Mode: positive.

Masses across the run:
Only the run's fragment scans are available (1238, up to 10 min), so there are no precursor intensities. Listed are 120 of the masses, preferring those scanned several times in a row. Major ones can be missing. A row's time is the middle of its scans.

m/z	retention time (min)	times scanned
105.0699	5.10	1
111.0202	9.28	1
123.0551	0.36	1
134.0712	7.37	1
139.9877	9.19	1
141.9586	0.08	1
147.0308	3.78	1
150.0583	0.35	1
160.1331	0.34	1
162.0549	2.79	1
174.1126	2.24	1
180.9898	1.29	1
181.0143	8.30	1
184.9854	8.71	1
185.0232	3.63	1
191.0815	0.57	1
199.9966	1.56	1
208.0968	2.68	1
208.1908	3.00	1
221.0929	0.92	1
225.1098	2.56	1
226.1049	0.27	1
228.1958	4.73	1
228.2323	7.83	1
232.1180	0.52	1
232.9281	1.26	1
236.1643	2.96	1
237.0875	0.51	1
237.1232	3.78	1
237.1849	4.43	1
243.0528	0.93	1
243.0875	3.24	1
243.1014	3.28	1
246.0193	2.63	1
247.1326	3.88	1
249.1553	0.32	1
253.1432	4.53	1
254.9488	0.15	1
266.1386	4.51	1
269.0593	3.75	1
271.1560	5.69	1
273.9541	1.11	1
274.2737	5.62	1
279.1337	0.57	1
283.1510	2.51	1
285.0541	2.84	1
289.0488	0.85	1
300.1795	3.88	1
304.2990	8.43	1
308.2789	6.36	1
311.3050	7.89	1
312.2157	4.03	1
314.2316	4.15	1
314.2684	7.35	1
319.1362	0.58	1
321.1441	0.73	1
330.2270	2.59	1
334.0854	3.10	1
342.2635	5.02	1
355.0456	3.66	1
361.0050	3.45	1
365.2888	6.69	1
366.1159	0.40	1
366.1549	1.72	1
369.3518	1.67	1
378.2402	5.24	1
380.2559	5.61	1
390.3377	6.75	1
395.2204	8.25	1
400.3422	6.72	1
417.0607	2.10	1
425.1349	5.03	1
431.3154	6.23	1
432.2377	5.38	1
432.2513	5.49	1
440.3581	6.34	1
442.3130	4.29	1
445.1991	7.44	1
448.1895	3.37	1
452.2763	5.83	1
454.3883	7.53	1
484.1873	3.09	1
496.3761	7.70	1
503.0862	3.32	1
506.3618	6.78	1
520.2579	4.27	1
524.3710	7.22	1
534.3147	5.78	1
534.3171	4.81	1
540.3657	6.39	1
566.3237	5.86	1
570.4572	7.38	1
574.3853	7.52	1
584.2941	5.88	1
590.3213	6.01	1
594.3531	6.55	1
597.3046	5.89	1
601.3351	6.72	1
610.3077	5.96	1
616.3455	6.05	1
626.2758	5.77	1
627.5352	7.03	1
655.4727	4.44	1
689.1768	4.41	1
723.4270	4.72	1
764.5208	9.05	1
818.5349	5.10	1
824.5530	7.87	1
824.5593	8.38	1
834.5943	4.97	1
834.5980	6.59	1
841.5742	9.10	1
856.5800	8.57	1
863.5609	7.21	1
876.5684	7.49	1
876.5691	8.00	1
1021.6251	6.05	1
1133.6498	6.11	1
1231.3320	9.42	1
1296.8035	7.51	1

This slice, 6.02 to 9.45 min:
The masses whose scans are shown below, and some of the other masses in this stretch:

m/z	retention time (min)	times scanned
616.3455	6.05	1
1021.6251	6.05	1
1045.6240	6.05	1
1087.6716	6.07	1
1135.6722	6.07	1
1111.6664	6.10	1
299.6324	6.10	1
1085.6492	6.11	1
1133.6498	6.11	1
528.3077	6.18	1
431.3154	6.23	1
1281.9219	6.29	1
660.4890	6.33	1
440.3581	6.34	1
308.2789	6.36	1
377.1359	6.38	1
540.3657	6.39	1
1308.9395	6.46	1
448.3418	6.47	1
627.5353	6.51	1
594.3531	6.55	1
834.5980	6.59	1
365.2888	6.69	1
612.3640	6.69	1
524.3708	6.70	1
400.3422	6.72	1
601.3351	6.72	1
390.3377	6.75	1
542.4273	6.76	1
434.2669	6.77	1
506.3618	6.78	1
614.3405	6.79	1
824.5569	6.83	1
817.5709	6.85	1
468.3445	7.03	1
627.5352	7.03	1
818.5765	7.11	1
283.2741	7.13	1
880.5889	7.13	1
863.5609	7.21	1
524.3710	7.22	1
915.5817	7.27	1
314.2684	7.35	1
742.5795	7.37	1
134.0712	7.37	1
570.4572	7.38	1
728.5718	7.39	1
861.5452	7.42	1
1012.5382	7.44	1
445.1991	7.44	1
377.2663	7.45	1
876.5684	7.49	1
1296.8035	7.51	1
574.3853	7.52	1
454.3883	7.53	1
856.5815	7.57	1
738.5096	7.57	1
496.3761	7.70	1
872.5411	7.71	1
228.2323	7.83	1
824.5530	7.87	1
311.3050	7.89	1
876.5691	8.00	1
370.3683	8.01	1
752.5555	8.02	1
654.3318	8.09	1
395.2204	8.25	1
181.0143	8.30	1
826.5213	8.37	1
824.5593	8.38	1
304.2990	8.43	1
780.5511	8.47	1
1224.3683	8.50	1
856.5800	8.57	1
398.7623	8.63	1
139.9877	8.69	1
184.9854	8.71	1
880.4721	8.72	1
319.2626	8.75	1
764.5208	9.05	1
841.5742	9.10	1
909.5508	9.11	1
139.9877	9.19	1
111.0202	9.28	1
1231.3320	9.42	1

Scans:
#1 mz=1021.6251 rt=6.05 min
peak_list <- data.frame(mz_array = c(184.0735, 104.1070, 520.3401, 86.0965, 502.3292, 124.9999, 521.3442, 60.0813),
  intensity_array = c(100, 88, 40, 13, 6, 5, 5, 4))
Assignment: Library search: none. No formula scored well. By mass alone: 104.1070 C5H14NO+, 86.0965 C5H12N+. Possible markers: 104.1070 (choline).

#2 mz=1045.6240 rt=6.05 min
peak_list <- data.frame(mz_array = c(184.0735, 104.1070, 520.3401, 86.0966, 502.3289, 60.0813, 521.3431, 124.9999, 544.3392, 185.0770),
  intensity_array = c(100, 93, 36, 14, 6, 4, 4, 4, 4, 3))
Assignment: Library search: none. No formula scored well. By mass alone: 104.1070 C5H14NO+, 86.0966 C5H12N+. Possible markers: 104.1070 (choline).

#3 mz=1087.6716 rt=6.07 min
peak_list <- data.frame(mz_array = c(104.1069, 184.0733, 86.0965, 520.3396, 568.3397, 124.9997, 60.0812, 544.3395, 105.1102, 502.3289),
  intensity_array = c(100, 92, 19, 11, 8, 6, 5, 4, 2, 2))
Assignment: Best ion formula, uncertain: C56H101N2O14P2+. (p = 0.59).
Assigned peaks:
  60.0812 C3H10N+
  86.0965 C5H12N+
  104.1069 C5H14NO+
  124.9997 C2H6O4P+
  184.0733 C5H15NO4P+

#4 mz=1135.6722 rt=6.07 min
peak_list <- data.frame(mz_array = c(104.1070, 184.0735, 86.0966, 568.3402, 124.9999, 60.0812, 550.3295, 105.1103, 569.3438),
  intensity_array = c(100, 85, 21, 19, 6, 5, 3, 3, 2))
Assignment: Best ion formula, uncertain: C60H101N2O14P2+. (p = 0.81).
Assigned peaks:
  60.0812 C3H10N+
  86.0966 C5H12N+
  104.1070 C5H14NO+
  124.9999 C2H6O4P+
  184.0735 C5H15NO4P+

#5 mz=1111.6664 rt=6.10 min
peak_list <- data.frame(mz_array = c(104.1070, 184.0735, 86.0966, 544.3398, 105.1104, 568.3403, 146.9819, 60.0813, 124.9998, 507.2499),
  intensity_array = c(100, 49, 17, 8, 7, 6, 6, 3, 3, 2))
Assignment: Tentatively the lipid LPC 21:5 (C29H50NO7P, [2M+H]+). Another ion of the same compound would help confirm this. (p = 0.51).
Assigned peaks:
  86.0966 C5H12N+
  104.1070 C5H14NO+
  184.0735 C5H15NO4P+

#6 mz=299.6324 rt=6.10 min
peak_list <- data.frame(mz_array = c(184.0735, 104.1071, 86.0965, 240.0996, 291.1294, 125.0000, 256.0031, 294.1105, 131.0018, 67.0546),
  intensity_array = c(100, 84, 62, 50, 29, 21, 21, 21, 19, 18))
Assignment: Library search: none. No formula scored well. By mass alone: 86.0965 C5H12N+, 67.0546 C5H7+.

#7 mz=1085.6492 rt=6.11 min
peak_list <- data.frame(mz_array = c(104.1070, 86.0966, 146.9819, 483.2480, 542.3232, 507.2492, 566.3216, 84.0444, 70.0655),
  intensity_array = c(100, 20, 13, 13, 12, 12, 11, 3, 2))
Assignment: Best ion formula, uncertain: C54H100N2NaO14P2+. (p = 0.64).
Assigned peaks:
  86.0966 C5H12N+
  104.1070 C5H14NO+
  146.9819 C2H5NaO4P+

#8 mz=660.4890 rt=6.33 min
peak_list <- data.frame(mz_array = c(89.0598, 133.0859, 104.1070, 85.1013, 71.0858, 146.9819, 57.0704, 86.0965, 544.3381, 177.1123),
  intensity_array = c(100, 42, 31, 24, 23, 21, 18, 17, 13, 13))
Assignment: The ion is C32H70NO12+. (p = 1.00). Likely class: Organooxygen compounds.
Assigned peaks:
  57.0704 C4H9+
  71.0858 C5H11+
  85.1013 C6H13+
  89.0598 C4H9O2+
  133.0859 C6H13O3+
  177.1123 C8H17O4+

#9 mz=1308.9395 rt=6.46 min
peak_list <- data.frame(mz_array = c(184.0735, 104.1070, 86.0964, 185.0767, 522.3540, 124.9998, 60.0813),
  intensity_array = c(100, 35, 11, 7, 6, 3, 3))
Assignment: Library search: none. No formula scored well. By mass alone: 104.1070 C5H14NO+, 86.0964 C5H12N+. Possible markers: 104.1070 (choline).

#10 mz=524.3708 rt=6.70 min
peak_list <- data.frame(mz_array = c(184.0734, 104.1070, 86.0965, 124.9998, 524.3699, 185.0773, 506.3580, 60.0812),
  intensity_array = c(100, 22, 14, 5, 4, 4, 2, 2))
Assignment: LPC 18:0, C26H54NO7P, [M+H]+; lysophosphatidylcholine by its class-specific fragments. The spectrum gives chain length, not branching or attachment site.
Assigned peaks:
  86.0965 C5H12N+
  104.1070 C5H14NO+
  124.9998 C2H6O4P+
  184.0734 C5H15NO4P+
  524.3699 C26H55NO7P+ precursor

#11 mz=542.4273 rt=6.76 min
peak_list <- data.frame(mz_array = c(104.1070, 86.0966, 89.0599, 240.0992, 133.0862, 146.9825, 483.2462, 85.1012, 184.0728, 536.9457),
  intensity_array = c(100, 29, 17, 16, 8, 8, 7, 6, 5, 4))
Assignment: Best ion formula, uncertain: C27H60NO9+. This scan alone may not settle the call. (p = 0.81).
Assigned peaks:
  85.1012 C6H13+
  89.0599 C4H9O2+
  133.0862 C6H13O3+

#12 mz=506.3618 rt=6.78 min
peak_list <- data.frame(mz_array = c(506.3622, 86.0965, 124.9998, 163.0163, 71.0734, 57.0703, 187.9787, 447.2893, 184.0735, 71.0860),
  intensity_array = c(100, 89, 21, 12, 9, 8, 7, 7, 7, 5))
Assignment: Appears at about the same time as scan 10, and together they fit one molecule, C26H54NO7P, as [M+H]+ there and [M+H-H2O]+ here. The ion is then C26H53NO6P+.
Assigned peaks:
  57.0703 C4H9+
  71.0860 C5H11+
  86.0965 C5H12N+
  124.9998 C2H6O4P+
  163.0163 C5H8O4P+
  184.0735 C5H15NO4P+
  506.3622 C26H53NO6P+ precursor

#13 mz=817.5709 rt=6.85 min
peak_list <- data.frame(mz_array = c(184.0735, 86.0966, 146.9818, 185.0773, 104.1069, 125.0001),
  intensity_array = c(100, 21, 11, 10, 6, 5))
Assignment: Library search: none. No formula scored well. By mass alone: 104.1069 C5H14NO+, 86.0966 C5H12N+.

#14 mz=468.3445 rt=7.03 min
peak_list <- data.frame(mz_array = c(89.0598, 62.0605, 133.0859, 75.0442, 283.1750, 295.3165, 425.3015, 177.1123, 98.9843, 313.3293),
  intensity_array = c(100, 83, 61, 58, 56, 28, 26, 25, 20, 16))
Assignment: The ion is C23H51NO6P+. (p = 1.00). Likely class: Glycerophospholipids. Possibly formed in the source.
Assigned peaks:
  62.0605 C2H8NO+
  75.0442 C3H7O2+
  98.9843 H4O4P+
  425.3015 C21H46O6P+ (loss of C2H5N)

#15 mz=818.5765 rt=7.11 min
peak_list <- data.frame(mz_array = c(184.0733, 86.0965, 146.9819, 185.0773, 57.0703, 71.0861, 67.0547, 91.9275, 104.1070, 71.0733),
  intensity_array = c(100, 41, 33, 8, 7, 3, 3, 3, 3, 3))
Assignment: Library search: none. No formula scored well. By mass alone: 86.0965 C5H12N+, 57.0703 C4H9+.

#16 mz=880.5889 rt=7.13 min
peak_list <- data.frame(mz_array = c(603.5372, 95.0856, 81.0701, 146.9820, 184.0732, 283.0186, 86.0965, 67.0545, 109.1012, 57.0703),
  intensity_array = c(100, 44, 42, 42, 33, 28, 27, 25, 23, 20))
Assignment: The ion is C45H87NO13P+. (p = 0.98). Likely class: Glycerophospholipids.
Assigned peaks:
  57.0703 C4H9+
  67.0545 C5H7+
  81.0701 C6H9+
  95.0856 C7H11+
  109.1012 C8H13+
  184.0732 C5H15NO4P+

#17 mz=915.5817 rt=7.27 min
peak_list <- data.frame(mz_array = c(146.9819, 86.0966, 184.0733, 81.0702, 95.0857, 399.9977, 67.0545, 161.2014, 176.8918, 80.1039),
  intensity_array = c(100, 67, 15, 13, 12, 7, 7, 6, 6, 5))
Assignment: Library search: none. No formula scored well. By mass alone: 95.0857 C7H11+, 86.0966 C5H12N+, 81.0702 C6H9+, 67.0545 C5H7+.

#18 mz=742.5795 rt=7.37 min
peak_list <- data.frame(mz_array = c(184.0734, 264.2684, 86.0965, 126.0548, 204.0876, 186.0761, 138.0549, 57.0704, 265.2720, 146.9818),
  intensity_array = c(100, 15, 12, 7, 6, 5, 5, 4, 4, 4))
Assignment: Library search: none. No formula scored well. By mass alone: 138.0549 C7H8NO2+, 126.0548 C6H8NO2+, 86.0965 C5H12N+.

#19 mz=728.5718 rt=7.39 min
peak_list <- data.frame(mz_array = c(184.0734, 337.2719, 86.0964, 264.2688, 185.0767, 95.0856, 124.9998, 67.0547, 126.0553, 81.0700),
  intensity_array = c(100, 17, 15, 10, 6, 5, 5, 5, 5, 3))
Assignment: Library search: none. No formula scored well. By mass alone: 95.0856 C7H11+, 86.0964 C5H12N+, 67.0547 C5H7+.

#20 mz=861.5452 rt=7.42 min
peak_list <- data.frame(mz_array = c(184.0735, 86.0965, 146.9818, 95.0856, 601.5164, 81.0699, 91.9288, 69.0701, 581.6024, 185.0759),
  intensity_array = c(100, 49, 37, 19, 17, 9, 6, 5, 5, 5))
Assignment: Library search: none. No formula scored well. By mass alone: 95.0856 C7H11+, 86.0965 C5H12N+, 81.0699 C6H9+, 69.0701 C5H9+.

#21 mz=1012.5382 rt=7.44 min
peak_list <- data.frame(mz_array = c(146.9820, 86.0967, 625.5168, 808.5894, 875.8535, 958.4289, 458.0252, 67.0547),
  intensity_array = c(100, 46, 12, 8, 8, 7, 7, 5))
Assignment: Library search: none. No formula scored well. By mass alone: 86.0967 C5H12N+, 67.0547 C5H7+. Possible markers: 86.0967 (leucine or isoleucine immonium).

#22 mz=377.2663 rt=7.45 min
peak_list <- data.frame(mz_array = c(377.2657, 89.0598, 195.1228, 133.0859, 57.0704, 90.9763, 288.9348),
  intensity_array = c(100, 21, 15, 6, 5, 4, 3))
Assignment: The ion is C21H38NaO4+. Another ion of the same compound would help confirm this. (p = 0.97).
Assigned peaks:
  57.0704 C4H9+
  377.2657 C21H38NaO4+ precursor

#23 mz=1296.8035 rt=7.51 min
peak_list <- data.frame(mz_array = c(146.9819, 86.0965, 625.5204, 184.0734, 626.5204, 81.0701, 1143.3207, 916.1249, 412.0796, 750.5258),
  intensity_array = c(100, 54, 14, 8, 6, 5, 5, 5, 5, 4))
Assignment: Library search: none. No formula scored well. By mass alone: 86.0965 C5H12N+, 81.0701 C6H9+.

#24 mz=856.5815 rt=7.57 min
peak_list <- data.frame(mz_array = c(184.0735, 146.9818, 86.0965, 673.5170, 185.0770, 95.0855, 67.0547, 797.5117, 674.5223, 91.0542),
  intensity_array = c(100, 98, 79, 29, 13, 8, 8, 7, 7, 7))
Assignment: The ion is C48H84NNaO8P+. (p = 0.92). Likely class: Glycerophospholipids.
Assigned peaks:
  67.0547 C5H7+
  86.0965 C5H12N+
  91.0542 C7H7+
  95.0855 C7H11+
  146.9818 C2H5NaO4P+
  797.5117 C45H75NaO8P+ (loss of C3H9N)

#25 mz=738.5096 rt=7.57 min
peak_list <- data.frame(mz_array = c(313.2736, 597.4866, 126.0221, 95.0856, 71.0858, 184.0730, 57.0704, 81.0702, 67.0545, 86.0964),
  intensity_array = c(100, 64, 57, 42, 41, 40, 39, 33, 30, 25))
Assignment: The ion is C41H73NO8P+. (p = 1.00). Likely class: Glycerophospholipids.
Assigned peaks:
  57.0704 C4H9+
  67.0545 C5H7+
  71.0858 C5H11+
  81.0702 C6H9+
  86.0964 C5H12N+
  95.0856 C7H11+
  184.0730 C5H15NO4P+
  313.2736 C19H37O3+

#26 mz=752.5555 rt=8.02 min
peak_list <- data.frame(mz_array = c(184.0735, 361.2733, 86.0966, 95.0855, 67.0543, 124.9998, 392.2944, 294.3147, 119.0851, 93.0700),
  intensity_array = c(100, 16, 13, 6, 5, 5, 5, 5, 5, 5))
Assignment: The ion is C43H79NO7P+. (p = 0.95). Likely class: Glycerophospholipids.
Assigned peaks:
  67.0543 C5H7+
  86.0966 C5H12N+
  93.0700 C7H9+
  95.0855 C7H11+
  119.0851 C9H11+
  124.9998 C2H6O4P+
  184.0735 C5H15NO4P+
  294.3147 C20H40N+
  361.2733 C23H37O3+
  392.2944 C27H38NO+

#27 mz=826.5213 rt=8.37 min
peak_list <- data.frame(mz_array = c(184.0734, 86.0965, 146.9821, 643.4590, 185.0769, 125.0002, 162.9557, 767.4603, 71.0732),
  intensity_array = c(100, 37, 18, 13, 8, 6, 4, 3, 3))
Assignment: The ion is C42H78NNaO11P+. (p = 0.93). Likely class: Glycerophospholipids.
Assigned peaks:
  86.0965 C5H12N+
  146.9821 C2H5NaO4P+

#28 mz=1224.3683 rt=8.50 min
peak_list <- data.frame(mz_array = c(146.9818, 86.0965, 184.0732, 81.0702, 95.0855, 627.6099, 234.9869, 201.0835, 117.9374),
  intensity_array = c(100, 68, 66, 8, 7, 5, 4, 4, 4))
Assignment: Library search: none. No formula scored well. By mass alone: 95.0855 C7H11+, 86.0965 C5H12N+, 81.0702 C6H9+.

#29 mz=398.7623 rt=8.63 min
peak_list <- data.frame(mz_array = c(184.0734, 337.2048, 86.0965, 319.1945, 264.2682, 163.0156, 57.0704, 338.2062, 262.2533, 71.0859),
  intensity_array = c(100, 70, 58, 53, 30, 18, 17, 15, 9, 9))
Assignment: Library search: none. No formula scored well. By mass alone: 86.0965 C5H12N+, 71.0859 C5H11+, 57.0704 C4H9+.

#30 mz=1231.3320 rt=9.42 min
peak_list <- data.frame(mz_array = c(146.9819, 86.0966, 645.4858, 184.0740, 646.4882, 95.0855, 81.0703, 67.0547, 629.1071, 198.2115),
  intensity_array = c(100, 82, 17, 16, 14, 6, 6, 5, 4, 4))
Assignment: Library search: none. No formula scored well. By mass alone: 95.0855 C7H11+, 86.0966 C5H12N+, 81.0703 C6H9+, 67.0547 C5H7+.

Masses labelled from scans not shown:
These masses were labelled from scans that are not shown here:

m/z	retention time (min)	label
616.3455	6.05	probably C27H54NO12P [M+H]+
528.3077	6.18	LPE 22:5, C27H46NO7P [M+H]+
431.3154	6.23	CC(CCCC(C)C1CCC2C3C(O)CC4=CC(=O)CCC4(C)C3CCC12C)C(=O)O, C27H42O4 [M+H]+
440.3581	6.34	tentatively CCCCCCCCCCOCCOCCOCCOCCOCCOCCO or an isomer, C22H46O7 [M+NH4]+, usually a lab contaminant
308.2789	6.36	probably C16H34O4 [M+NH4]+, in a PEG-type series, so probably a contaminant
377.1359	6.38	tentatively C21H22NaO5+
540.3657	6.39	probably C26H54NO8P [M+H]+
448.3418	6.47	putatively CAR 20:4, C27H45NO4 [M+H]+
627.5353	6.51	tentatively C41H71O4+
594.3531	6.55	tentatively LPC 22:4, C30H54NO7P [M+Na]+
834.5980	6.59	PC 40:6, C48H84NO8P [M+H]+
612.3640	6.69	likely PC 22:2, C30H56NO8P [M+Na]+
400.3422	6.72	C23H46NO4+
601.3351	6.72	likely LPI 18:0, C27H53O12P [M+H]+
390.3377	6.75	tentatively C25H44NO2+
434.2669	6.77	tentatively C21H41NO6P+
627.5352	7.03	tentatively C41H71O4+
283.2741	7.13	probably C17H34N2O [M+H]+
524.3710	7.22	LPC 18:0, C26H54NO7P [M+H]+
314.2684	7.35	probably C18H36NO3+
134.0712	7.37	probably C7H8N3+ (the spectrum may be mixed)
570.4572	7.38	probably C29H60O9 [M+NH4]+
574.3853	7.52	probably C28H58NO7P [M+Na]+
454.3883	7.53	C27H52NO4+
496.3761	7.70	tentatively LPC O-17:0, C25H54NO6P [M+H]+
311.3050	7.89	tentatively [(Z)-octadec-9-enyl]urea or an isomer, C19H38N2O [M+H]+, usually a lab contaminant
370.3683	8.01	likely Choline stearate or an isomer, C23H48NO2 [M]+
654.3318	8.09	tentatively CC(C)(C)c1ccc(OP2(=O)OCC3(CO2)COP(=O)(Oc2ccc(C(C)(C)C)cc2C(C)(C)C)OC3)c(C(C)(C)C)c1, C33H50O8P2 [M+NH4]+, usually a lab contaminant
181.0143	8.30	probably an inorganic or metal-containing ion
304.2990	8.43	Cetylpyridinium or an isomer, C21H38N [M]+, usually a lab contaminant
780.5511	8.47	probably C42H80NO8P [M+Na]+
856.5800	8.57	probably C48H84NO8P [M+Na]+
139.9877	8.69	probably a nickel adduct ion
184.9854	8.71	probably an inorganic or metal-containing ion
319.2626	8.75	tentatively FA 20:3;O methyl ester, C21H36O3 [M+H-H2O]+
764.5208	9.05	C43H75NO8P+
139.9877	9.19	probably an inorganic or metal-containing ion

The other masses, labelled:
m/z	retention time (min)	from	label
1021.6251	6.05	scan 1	unknown
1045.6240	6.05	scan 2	unknown
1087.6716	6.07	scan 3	tentatively C56H101N2O14P2+
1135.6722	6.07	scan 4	tentatively C60H101N2O14P2+
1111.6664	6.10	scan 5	tentatively LPC 21:5, C29H50NO7P [2M+H]+
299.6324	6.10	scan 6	unknown
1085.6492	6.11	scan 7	tentatively C54H100N2NaO14P2+
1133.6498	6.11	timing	probably [2M+Na]+ of the molecule that gives 1111.6664 (tentatively LPC 21:5)
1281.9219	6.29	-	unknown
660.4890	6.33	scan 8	C32H70NO12+
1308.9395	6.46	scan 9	unknown
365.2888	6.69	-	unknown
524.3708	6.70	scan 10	LPC 18:0, C26H54NO7P [M+H]+
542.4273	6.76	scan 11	tentatively C27H60NO9+
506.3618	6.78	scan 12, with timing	probably [M+H-H2O]+ of the molecule that gives 524.3708 (LPC 18:0)
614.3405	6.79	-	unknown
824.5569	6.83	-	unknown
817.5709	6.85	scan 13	unknown
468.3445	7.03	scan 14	C23H51NO6P+
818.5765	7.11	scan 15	unknown
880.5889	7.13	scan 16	C45H87NO13P+
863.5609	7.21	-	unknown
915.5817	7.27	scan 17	unknown
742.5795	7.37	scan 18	unknown
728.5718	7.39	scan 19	unknown
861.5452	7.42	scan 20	unknown
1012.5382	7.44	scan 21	unknown
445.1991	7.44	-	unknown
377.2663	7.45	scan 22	probably C21H38NaO4+
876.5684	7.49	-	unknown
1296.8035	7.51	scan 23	unknown
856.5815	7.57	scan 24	C48H84NNaO8P+
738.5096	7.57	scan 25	C41H73NO8P+
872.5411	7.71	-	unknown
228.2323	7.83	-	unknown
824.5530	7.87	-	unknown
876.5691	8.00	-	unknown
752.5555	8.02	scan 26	C43H79NO7P+
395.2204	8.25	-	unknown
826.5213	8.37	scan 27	C42H78NNaO11P+
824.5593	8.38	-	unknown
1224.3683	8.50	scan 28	unknown
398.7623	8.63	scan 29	unknown
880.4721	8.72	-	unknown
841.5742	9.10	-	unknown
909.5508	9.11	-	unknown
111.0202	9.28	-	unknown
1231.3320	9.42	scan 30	unknown

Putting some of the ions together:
- At 6.10 min, 2 masses probably come from one molecule, tentatively LPC 21:5 (C29H50NO7P): 1111.6664 [2M+H]+ and 1133.6498 [2M+Na]+.
- At 6.70 min, 2 masses probably come from one molecule, LPC 18:0 (C26H54NO7P): 524.3708 [M+H]+ and 506.3618 [M+H-H2O]+.